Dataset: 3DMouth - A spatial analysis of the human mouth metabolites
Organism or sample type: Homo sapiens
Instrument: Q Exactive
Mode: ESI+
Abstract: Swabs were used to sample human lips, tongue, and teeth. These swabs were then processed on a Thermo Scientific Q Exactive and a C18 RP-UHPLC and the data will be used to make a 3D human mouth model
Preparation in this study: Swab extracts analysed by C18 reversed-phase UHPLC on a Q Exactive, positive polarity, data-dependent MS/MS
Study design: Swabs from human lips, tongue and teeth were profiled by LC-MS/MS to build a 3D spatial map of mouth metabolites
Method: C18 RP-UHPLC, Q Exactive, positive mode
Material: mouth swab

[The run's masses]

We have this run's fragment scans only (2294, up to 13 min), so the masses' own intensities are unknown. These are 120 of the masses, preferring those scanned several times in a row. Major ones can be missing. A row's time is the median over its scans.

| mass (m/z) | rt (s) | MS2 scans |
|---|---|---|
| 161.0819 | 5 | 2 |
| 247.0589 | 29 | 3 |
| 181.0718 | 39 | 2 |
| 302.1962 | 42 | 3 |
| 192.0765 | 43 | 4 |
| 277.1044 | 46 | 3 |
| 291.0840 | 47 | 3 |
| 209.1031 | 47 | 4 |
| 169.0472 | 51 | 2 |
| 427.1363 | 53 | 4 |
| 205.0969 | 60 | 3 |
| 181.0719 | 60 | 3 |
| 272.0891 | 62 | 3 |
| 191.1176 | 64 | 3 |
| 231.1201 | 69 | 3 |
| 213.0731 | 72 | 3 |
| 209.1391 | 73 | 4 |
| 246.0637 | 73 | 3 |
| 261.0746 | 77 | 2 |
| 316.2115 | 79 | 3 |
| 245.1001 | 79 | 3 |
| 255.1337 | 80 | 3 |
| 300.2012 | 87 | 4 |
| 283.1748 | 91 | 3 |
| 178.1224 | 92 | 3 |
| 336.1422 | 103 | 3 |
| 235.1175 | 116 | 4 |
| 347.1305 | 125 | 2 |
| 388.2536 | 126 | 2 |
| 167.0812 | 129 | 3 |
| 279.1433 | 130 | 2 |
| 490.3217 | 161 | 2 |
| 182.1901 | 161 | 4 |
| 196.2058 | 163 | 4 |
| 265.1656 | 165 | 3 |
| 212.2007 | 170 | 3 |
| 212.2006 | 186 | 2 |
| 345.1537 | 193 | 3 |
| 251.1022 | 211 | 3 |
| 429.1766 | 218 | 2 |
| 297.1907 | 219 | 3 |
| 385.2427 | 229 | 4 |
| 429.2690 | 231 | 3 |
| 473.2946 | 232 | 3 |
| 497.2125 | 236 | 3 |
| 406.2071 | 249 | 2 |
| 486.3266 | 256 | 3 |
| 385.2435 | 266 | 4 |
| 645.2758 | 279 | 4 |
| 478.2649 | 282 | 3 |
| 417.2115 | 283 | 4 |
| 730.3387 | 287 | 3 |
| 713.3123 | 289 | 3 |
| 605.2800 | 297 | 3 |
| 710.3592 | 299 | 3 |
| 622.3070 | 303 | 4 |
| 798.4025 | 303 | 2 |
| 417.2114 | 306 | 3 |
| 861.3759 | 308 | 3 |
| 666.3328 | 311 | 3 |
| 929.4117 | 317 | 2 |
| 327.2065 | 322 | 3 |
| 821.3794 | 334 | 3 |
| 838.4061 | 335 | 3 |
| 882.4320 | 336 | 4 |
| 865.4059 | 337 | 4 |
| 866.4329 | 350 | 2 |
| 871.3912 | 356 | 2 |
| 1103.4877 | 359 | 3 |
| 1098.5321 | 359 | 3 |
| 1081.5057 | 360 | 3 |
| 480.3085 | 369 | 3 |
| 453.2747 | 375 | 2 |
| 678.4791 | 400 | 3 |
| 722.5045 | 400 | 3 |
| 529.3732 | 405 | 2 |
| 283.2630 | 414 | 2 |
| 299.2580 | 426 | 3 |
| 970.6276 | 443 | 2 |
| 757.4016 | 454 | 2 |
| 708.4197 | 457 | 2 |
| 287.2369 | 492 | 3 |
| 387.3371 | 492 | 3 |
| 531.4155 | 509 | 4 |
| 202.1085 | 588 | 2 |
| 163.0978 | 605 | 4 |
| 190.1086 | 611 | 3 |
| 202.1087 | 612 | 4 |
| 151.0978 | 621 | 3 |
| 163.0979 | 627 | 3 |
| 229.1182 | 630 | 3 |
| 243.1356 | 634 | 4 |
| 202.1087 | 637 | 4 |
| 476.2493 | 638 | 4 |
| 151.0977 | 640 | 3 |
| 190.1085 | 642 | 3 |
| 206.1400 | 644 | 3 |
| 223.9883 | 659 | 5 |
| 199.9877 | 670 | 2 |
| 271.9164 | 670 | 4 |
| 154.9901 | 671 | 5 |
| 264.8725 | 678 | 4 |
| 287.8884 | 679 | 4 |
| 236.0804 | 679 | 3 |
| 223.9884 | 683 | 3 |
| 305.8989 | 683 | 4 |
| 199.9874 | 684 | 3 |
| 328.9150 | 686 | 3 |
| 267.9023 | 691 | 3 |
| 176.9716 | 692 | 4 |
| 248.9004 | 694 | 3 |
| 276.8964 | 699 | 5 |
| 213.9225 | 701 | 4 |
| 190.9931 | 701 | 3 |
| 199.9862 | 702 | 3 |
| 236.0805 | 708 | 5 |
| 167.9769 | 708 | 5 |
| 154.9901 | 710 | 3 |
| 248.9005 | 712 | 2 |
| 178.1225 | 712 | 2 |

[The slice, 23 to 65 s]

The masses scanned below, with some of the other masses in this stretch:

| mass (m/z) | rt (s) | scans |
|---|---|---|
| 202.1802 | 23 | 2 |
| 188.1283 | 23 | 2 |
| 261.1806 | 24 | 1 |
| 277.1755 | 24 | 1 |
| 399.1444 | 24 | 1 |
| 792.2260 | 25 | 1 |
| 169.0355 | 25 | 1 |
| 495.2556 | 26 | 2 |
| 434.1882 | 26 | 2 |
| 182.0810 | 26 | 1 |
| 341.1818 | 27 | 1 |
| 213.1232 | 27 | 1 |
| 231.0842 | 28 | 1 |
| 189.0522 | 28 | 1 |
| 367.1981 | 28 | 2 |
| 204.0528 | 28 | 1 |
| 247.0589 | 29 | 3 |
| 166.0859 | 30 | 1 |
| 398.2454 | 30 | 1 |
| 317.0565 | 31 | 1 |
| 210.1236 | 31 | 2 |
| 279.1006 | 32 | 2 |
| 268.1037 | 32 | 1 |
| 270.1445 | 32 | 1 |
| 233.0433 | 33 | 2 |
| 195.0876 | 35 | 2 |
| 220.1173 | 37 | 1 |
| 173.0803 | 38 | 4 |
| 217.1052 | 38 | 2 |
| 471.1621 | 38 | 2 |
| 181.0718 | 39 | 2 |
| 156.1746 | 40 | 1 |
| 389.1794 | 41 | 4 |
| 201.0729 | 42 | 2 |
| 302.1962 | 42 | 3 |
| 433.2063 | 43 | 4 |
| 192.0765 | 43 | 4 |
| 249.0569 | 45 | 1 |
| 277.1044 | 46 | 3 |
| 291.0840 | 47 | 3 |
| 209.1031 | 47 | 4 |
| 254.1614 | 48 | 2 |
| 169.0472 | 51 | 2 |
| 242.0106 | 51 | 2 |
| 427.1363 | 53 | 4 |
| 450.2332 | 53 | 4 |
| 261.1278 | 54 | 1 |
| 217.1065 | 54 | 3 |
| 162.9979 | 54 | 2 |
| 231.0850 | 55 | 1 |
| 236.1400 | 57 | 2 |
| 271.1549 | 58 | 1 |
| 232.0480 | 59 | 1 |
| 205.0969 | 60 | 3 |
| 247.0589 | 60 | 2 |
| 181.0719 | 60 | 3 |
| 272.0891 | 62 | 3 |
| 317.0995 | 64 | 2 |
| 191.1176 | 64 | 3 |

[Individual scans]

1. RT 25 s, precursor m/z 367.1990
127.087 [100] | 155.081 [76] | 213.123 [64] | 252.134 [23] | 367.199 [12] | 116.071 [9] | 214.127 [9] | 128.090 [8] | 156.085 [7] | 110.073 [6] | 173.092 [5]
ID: [M+H]+ of C17H26N4O5; probably NCC(=O)N1CCCC1C(=O)N1CCCC1C(=O)N1CCCC1C(=O)O or a near isomer. Confidence 0.74. Class: Polypeptides.
Peak formulas, by exact mass:
116.071 C5H10NO2+
127.087 C6H11N2O+
173.092 C7H13N2O3+ loss of C10H14N2O2
213.123 C10H17N2O3+ loss of C7H10N2O2
252.134 C12H18N3O3+ loss of C5H9NO2
367.199 C17H27N4O5+ precursor

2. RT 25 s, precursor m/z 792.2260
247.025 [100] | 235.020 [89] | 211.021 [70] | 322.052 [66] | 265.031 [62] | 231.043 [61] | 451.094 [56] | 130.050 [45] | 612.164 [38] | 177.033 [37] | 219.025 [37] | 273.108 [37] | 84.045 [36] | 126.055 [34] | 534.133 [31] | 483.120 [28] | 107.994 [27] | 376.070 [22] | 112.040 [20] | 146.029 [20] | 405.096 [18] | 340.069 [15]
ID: Neutral losses: C6H12O6 to 612.164. Small ions: 130.050 C5H8NO3+, 112.040 C5H6NO2+, 84.045 C4H6NO+.

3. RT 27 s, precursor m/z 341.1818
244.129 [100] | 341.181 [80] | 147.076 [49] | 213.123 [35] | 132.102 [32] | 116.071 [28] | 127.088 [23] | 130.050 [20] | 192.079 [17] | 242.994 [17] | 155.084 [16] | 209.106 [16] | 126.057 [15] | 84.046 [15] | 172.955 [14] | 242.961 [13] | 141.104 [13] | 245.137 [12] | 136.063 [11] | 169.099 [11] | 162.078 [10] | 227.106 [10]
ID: Ion formula probably C15H25N4O5+. Confidence 0.58.
Chance of each structure for C15H24N4O5 [M+H]+:
Pro-Pro-Gln, NC(=O)CCC(NC(=O)C1CCCN1C(=O)C1CCCN1)C(=O)O, p=0.31
Pro-Gln-Pro, NC(=O)CCC(NC(=O)C1CCCN1)C(=O)N1CCCC1C(=O)O, p=0.08
not listed, p=0.61
Peak formulas, by exact mass:
116.071 C5H10NO2+
130.050 C5H8NO3+
132.102 C6H14NO2+
136.063 C7H8N2O+•
147.076 C5H11N2O3+ loss of C10H14N2O2
192.079 C11H12O3+•
209.106 C11H15NO3+•
213.123 C10H17N2O3+ loss of C5H8N2O2
244.129 C10H18N3O4+ loss of C5H7NO
341.181 C15H25N4O5+ precursor

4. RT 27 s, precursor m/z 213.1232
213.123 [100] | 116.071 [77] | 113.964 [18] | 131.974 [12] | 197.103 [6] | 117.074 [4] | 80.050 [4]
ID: The ion is C10H17N2O3+. Confidence 0.98. Class: Carboxylic acids and derivatives. May be an in-source fragment.
Peak formulas, by exact mass:
80.050 C5H6N+ loss of C5H11NO3
116.071 C5H10NO2+ loss of C5H7NO
213.123 C10H17N2O3+ precursor

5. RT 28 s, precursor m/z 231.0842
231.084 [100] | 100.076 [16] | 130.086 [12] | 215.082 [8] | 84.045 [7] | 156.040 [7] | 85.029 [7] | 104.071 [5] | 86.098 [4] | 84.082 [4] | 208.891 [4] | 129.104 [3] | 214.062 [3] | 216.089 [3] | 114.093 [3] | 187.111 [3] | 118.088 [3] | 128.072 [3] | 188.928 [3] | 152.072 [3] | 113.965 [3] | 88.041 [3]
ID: Ion formula probably C9H12N4NaO2+. Another ion of the same compound would help confirm this.

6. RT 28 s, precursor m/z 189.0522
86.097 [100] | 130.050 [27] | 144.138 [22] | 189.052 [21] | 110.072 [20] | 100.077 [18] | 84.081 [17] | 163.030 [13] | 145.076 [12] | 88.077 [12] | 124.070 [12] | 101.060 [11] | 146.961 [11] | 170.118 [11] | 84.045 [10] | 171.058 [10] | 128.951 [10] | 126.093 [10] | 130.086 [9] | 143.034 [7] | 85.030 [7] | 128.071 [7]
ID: Small ions: 130.050 C5H8NO3+, 101.060 C5H9O2+, 84.045 C4H6NO+.

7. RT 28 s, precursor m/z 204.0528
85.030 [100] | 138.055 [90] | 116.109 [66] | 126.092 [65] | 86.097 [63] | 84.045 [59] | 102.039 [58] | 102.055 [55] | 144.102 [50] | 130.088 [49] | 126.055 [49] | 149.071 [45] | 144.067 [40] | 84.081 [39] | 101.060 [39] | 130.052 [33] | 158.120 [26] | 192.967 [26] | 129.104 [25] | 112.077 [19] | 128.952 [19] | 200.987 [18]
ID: Neutral losses: C2H2O3 to 130.052. Small ions: 102.055 C4H8NO2+, 101.060 C5H9O2+, 84.081 C5H10N+, 84.045 C4H6NO+.

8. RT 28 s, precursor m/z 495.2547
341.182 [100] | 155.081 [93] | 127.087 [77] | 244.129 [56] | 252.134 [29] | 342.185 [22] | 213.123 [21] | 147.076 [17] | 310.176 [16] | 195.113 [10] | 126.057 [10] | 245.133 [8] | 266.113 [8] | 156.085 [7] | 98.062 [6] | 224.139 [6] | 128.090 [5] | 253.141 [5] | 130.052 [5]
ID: Ion C22H35N6O7+, likely [M+H]+ of C22H34N6O7; structure open. Confidence 0.98. Class: Polypeptides.
Chance of each structure for C22H34N6O7 [M+H]+:
NCC(=O)N1CCCC1C(=O)N1CCCC1C(=O)N1CCCC1C(=O)NC(CCC(N)=O)C(=O)O (in silico), p=0.23
not listed, p=0.77
Peak formulas, by exact mass:
127.087 C6H11N2O+
147.076 C5H11N2O3+
195.113 C10H15N2O2+
213.123 C10H17N2O3+
224.139 C11H18N3O2+
244.129 C10H18N3O4+
252.134 C12H18N3O3+
266.113 C12H16N3O4+
341.182 C15H25N4O5+ loss of C7H10N2O2

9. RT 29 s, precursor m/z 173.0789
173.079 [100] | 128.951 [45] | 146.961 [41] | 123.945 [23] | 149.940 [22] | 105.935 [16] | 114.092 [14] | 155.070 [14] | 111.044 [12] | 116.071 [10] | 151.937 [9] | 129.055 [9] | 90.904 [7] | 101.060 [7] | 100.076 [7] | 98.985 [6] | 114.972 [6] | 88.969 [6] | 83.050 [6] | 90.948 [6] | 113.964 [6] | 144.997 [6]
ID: Reads as inorganic or metal-containing ion. Confidence 0.80.

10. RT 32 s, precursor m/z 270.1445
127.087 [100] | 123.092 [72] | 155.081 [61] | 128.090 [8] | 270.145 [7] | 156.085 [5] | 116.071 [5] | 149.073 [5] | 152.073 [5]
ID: The ion is C12H20N3O4+. Confidence 1.00. Class: Polypeptides. May be an in-source fragment.
Peak formulas, by exact mass:
116.071 C5H10NO2+ loss of C7H10N2O2
123.092 C7H11N2+ loss of C5H9NO4
127.087 C6H11N2O+ loss of C6H9NO3
270.145 C12H20N3O4+ precursor

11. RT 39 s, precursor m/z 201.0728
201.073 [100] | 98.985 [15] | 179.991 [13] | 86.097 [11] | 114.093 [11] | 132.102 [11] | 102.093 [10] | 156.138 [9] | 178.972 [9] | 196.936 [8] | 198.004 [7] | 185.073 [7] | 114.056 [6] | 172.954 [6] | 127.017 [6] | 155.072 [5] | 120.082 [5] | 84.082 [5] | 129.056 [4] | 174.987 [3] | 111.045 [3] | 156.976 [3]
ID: Not annotated.

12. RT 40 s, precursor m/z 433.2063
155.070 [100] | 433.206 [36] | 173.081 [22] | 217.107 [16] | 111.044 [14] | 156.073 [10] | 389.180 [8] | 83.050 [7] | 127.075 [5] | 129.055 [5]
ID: [M+H]+ of C20H32O10; best candidate, uncertain: 1,4,7,14,17,20-hexaoxacyclohexacosane-8,13,21,26-tetrone, O=C1CCCCC(=O)OCCOCCOC(=O)CCCCC(=O)OCCOCCO1. Confidence 0.67. Class: Carboxylic acids and derivatives.
Chance of each structure for C20H32O10 [M+H]+:
1,4,7,14,17,20-hexaoxacyclohexacosane-8,13,21,26-tetrone, O=C1CCCCC(=O)OCCOCCOC(=O)CCCCC(=O)OCCOCCO1, p=0.67
not listed, p=0.33
Peak formulas, by exact mass:
83.050 C5H7O+
111.044 C6H7O2+
127.075 C7H11O2+
129.055 C6H9O3+
173.081 C8H13O4+
217.107 C10H17O5+
389.180 C18H29O9+ loss of C2H4O
433.206 C20H33O10+ precursor

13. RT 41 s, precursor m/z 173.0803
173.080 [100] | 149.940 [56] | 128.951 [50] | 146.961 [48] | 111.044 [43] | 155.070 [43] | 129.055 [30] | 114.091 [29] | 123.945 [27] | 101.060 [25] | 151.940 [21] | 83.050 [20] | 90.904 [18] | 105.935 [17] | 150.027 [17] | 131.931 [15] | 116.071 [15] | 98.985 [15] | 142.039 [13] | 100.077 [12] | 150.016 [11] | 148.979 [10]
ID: Ion formula probably C8H13O4+. Some main peaks are unassigned, so the spectrum may be mixed.

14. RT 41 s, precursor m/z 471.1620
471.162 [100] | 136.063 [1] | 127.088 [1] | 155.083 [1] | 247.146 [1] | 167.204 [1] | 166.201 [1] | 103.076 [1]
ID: Ion formula probably C20H32KO10+. Another ion of the same compound would help confirm this.

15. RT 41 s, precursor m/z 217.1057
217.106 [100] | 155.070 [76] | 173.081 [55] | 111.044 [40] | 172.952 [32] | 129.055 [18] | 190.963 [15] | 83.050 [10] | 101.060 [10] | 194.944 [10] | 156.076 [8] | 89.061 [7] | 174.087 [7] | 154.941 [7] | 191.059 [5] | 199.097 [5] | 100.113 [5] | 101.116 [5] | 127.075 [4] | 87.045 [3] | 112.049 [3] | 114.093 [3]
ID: Small ions: 101.060 C5H9O2+, 83.050 C5H7O+.

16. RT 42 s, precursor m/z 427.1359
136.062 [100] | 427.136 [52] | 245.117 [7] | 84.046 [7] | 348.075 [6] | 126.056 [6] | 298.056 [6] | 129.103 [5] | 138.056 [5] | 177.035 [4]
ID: Ion formula probably C18H28KO9+. Another ion of the same compound would help confirm this. Some main peaks are unassigned, so the spectrum may be mixed.

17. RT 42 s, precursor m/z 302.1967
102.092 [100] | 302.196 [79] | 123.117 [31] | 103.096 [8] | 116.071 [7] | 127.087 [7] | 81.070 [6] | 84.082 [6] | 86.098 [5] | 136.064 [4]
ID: Ion C15H28NO5+, likely [M+H]+ of C15H27NO5; structure open. A better scan would help confirm this. Confidence 0.78.
Chance of each structure for C15H27NO5 [M+H]+:
CC1(C)CC(O)CC(C)(C)N1CCOC(=O)CCC(=O)O, p=0.42
not listed, p=0.58
Peak formulas, by exact mass:
81.070 C6H9+
102.092 C5H12NO+
116.071 C5H10NO2+ loss of C10H18O3
123.117 C9H15+ loss of C6H13NO5
302.196 C15H28NO5+ precursor

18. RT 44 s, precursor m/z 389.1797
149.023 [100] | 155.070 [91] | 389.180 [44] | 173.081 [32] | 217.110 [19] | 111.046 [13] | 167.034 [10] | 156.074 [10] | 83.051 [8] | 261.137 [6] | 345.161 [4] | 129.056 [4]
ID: [M+H]+ of C18H28O9; best candidate, uncertain: 1,4,7,14,17-pentaoxacyclotricosane-8,13,18,23-tetrone, O=C1CCCCC(=O)OCCOC(=O)CCCCC(=O)OCCOCCO1. Confidence 0.65.
Chance of each structure for C18H28O9 [M+H]+:
1,4,7,14,17-pentaoxacyclotricosane-8,13,18,23-tetrone, O=C1CCCCC(=O)OCCOC(=O)CCCCC(=O)OCCOCCO1, p=0.65
not listed, p=0.35
Peak formulas, by exact mass:
149.023 C8H5O3+
167.034 C8H7O4+
173.081 C8H13O4+
389.180 C18H29O9+ precursor

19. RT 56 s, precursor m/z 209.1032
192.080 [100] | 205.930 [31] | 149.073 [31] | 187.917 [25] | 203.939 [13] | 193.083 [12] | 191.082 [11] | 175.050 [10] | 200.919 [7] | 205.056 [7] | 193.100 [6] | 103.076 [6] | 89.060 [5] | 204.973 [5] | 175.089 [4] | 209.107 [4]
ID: Ion formula probably C9H13N4O2+. A better scan would help confirm this. Some main peaks are unassigned, so the spectrum may be mixed.

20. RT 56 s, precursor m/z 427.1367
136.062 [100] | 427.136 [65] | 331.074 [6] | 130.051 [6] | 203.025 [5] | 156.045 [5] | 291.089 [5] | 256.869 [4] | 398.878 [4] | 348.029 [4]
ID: Ion formula probably C18H28KO9+. Another ion of the same compound would help confirm this. Some main peaks are unassigned, so the spectrum may be mixed.

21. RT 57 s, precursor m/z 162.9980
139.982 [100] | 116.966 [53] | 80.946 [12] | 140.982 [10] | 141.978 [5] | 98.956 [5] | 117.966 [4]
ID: Reads as inorganic or metal-containing ion. Confidence 0.80.

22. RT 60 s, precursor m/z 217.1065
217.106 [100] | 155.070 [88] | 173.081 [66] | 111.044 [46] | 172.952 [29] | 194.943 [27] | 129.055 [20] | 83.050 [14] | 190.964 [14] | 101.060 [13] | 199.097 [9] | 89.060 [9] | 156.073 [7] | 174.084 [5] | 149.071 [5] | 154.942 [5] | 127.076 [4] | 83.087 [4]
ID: [M+H]+ of C10H16O5; best candidate, uncertain: Lactone G (AA-DEG), O=C1CCCCC(=O)OCCOCCO1. Confidence 0.62.
Chance of each structure for C10H16O5 [M+H]+:
Lactone G (AA-DEG), O=C1CCCCC(=O)OCCOCCO1, p=0.62
not listed, p=0.38
Peak formulas, by exact mass:
83.050 C5H7O+ loss of C5H10O4
89.060 C4H9O2+ loss of C6H8O3
101.060 C5H9O2+ loss of C5H8O3
111.044 C6H7O2+ loss of C4H10O3
127.076 C7H11O2+ loss of C3H6O3
129.055 C6H9O3+ loss of C4H8O2
173.081 C8H13O4+ loss of C2H4O
199.097 C10H15O4+ loss of H2O
217.106 C10H17O5+ precursor

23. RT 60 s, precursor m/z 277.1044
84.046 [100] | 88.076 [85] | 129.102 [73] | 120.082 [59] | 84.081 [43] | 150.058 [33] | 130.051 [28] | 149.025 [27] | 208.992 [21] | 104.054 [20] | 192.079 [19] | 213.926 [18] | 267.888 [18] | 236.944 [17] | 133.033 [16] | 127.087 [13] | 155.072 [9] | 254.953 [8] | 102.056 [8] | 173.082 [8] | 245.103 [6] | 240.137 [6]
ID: Small ions: 127.087 C6H11N2O+, 88.076 C4H10NO+, 84.081 C5H10N+.

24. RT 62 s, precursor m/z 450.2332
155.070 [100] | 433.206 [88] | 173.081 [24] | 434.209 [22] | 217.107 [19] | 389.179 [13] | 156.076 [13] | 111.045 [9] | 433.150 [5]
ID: [M+NH4]+ of C20H32O10, probably 1,4,7,14,17,20-hexaoxacyclohexacosane-8,13,21,26-tetrone, O=C1CCCCC(=O)OCCOCCOC(=O)CCCCC(=O)OCCOCCO1. Confidence 0.73. Class: Carboxylic acids and derivatives.
Chance of each structure for C20H32O10 [M+NH4]+:
1,4,7,14,17,20-hexaoxacyclohexacosane-8,13,21,26-tetrone, O=C1CCCCC(=O)OCCOCCOC(=O)CCCCC(=O)OCCOCCO1, p=0.73
not listed, p=0.27
Peak formulas, by exact mass:
173.081 C8H13O4+
217.107 C10H17O5+
389.179 C18H29O9+ loss of C2H7NO
433.206 C20H33O10+ loss of NH3

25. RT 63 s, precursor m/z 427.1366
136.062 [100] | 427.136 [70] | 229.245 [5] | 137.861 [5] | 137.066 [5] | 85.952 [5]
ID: Ion formula probably C18H28KO9+. Another ion of the same compound would help confirm this. Some main peaks are unassigned, so the spectrum may be mixed.

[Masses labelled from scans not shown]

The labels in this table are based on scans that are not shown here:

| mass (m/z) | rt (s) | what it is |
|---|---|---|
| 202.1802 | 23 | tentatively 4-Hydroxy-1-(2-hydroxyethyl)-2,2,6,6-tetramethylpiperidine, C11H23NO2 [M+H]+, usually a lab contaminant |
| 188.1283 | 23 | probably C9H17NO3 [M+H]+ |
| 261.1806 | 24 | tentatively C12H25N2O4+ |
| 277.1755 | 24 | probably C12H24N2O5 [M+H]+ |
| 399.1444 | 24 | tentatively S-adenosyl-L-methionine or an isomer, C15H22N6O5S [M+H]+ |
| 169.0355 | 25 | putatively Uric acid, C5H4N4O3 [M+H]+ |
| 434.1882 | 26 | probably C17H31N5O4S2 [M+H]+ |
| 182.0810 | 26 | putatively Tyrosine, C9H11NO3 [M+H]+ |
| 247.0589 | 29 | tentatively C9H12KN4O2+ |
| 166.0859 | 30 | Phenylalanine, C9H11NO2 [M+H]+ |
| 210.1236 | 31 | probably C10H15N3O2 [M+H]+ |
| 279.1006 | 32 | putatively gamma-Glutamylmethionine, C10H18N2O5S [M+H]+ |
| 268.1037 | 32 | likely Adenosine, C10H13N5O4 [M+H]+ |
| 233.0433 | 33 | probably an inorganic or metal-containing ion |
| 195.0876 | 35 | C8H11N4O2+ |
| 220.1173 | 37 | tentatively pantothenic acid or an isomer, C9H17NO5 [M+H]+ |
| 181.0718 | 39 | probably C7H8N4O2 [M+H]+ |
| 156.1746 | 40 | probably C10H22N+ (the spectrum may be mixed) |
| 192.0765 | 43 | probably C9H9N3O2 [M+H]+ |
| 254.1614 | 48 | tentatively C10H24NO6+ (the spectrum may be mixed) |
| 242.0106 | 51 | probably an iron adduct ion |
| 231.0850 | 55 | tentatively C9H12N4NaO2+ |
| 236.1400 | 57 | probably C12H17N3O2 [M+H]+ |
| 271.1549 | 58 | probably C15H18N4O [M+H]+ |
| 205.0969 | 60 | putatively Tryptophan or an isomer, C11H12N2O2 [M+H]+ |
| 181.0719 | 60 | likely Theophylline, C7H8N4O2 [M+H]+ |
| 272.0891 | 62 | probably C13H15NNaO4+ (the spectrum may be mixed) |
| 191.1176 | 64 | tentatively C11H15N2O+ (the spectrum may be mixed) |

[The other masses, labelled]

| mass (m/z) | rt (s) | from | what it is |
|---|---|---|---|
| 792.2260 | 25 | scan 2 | unknown |
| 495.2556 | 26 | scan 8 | probably C22H34N6O7 [M+H]+ |
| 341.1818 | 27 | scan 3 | tentatively C15H25N4O5+ |
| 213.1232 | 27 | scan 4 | C10H17N2O3+ |
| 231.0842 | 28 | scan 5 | tentatively C9H12N4NaO2+ |
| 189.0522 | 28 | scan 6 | unknown |
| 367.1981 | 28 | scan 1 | likely NCC(=O)N1CCCC1C(=O)N1CCCC1C(=O)N1CCCC1C(=O)O or an isomer, C17H26N4O5 [M+H]+ |
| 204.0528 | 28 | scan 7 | unknown |
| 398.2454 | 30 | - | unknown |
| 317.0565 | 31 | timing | probably [M+K]+ of the molecule that gives 279.1006 (putatively gamma-Glutamylmethionine) |
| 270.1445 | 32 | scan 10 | C12H20N3O4+ |
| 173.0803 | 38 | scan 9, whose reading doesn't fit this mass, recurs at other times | unknown (perhaps background, or a peak's tail) |
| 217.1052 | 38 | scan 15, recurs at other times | unknown (perhaps background, or a peak's tail) |
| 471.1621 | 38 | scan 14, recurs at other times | tentatively C20H32KO10+ (perhaps background, or a peak's tail) |
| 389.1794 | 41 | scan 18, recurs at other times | tentatively 1,4,7,14,17-pentaoxacyclotricosane-8,13,18,23-tetrone, C18H28O9 [M+H]+, usually a lab contaminant (perhaps background, or a peak's tail) |
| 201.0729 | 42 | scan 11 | unknown |
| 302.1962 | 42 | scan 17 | probably C15H27NO5 [M+H]+ |
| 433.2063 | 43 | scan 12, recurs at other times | tentatively 1,4,7,14,17,20-hexaoxacyclohexacosane-8,13,21,26-tetrone, C20H32O10 [M+H]+, usually a lab contaminant (perhaps background, or a peak's tail) |
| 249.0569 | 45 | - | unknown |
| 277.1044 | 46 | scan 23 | unknown |
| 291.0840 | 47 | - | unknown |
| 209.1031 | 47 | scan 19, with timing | probably [M+NH4]+ of the molecule that gives 192.0765 (C9H9N3O2) |
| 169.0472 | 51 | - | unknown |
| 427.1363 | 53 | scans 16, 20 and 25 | tentatively C18H28KO9+ (the spectrum may be mixed) |
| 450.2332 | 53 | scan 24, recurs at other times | likely 1,4,7,14,17,20-hexaoxacyclohexacosane-8,13,21,26-tetrone, C20H32O10 [M+NH4]+, usually a lab contaminant (perhaps background, or a peak's tail) |
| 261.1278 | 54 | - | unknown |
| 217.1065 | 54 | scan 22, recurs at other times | tentatively Lactone G (AA-DEG), C10H16O5 [M+H]+, usually a lab contaminant (perhaps background, or a peak's tail) |
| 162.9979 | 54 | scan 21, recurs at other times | probably an inorganic or metal-containing ion (perhaps background, or a peak's tail) |
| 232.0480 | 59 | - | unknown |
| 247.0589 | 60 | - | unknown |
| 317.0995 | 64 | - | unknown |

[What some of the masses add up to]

- At 32 s, 2 masses probably come from one molecule, putatively gamma-Glutamylmethionine (C10H18N2O5S): 279.1006 [M+H]+ and 317.0565 [M+K]+.
- At 43 s, 2 masses probably come from one molecule, C9H9N3O2: 192.0765 [M+H]+ and 209.1031 [M+NH4]+.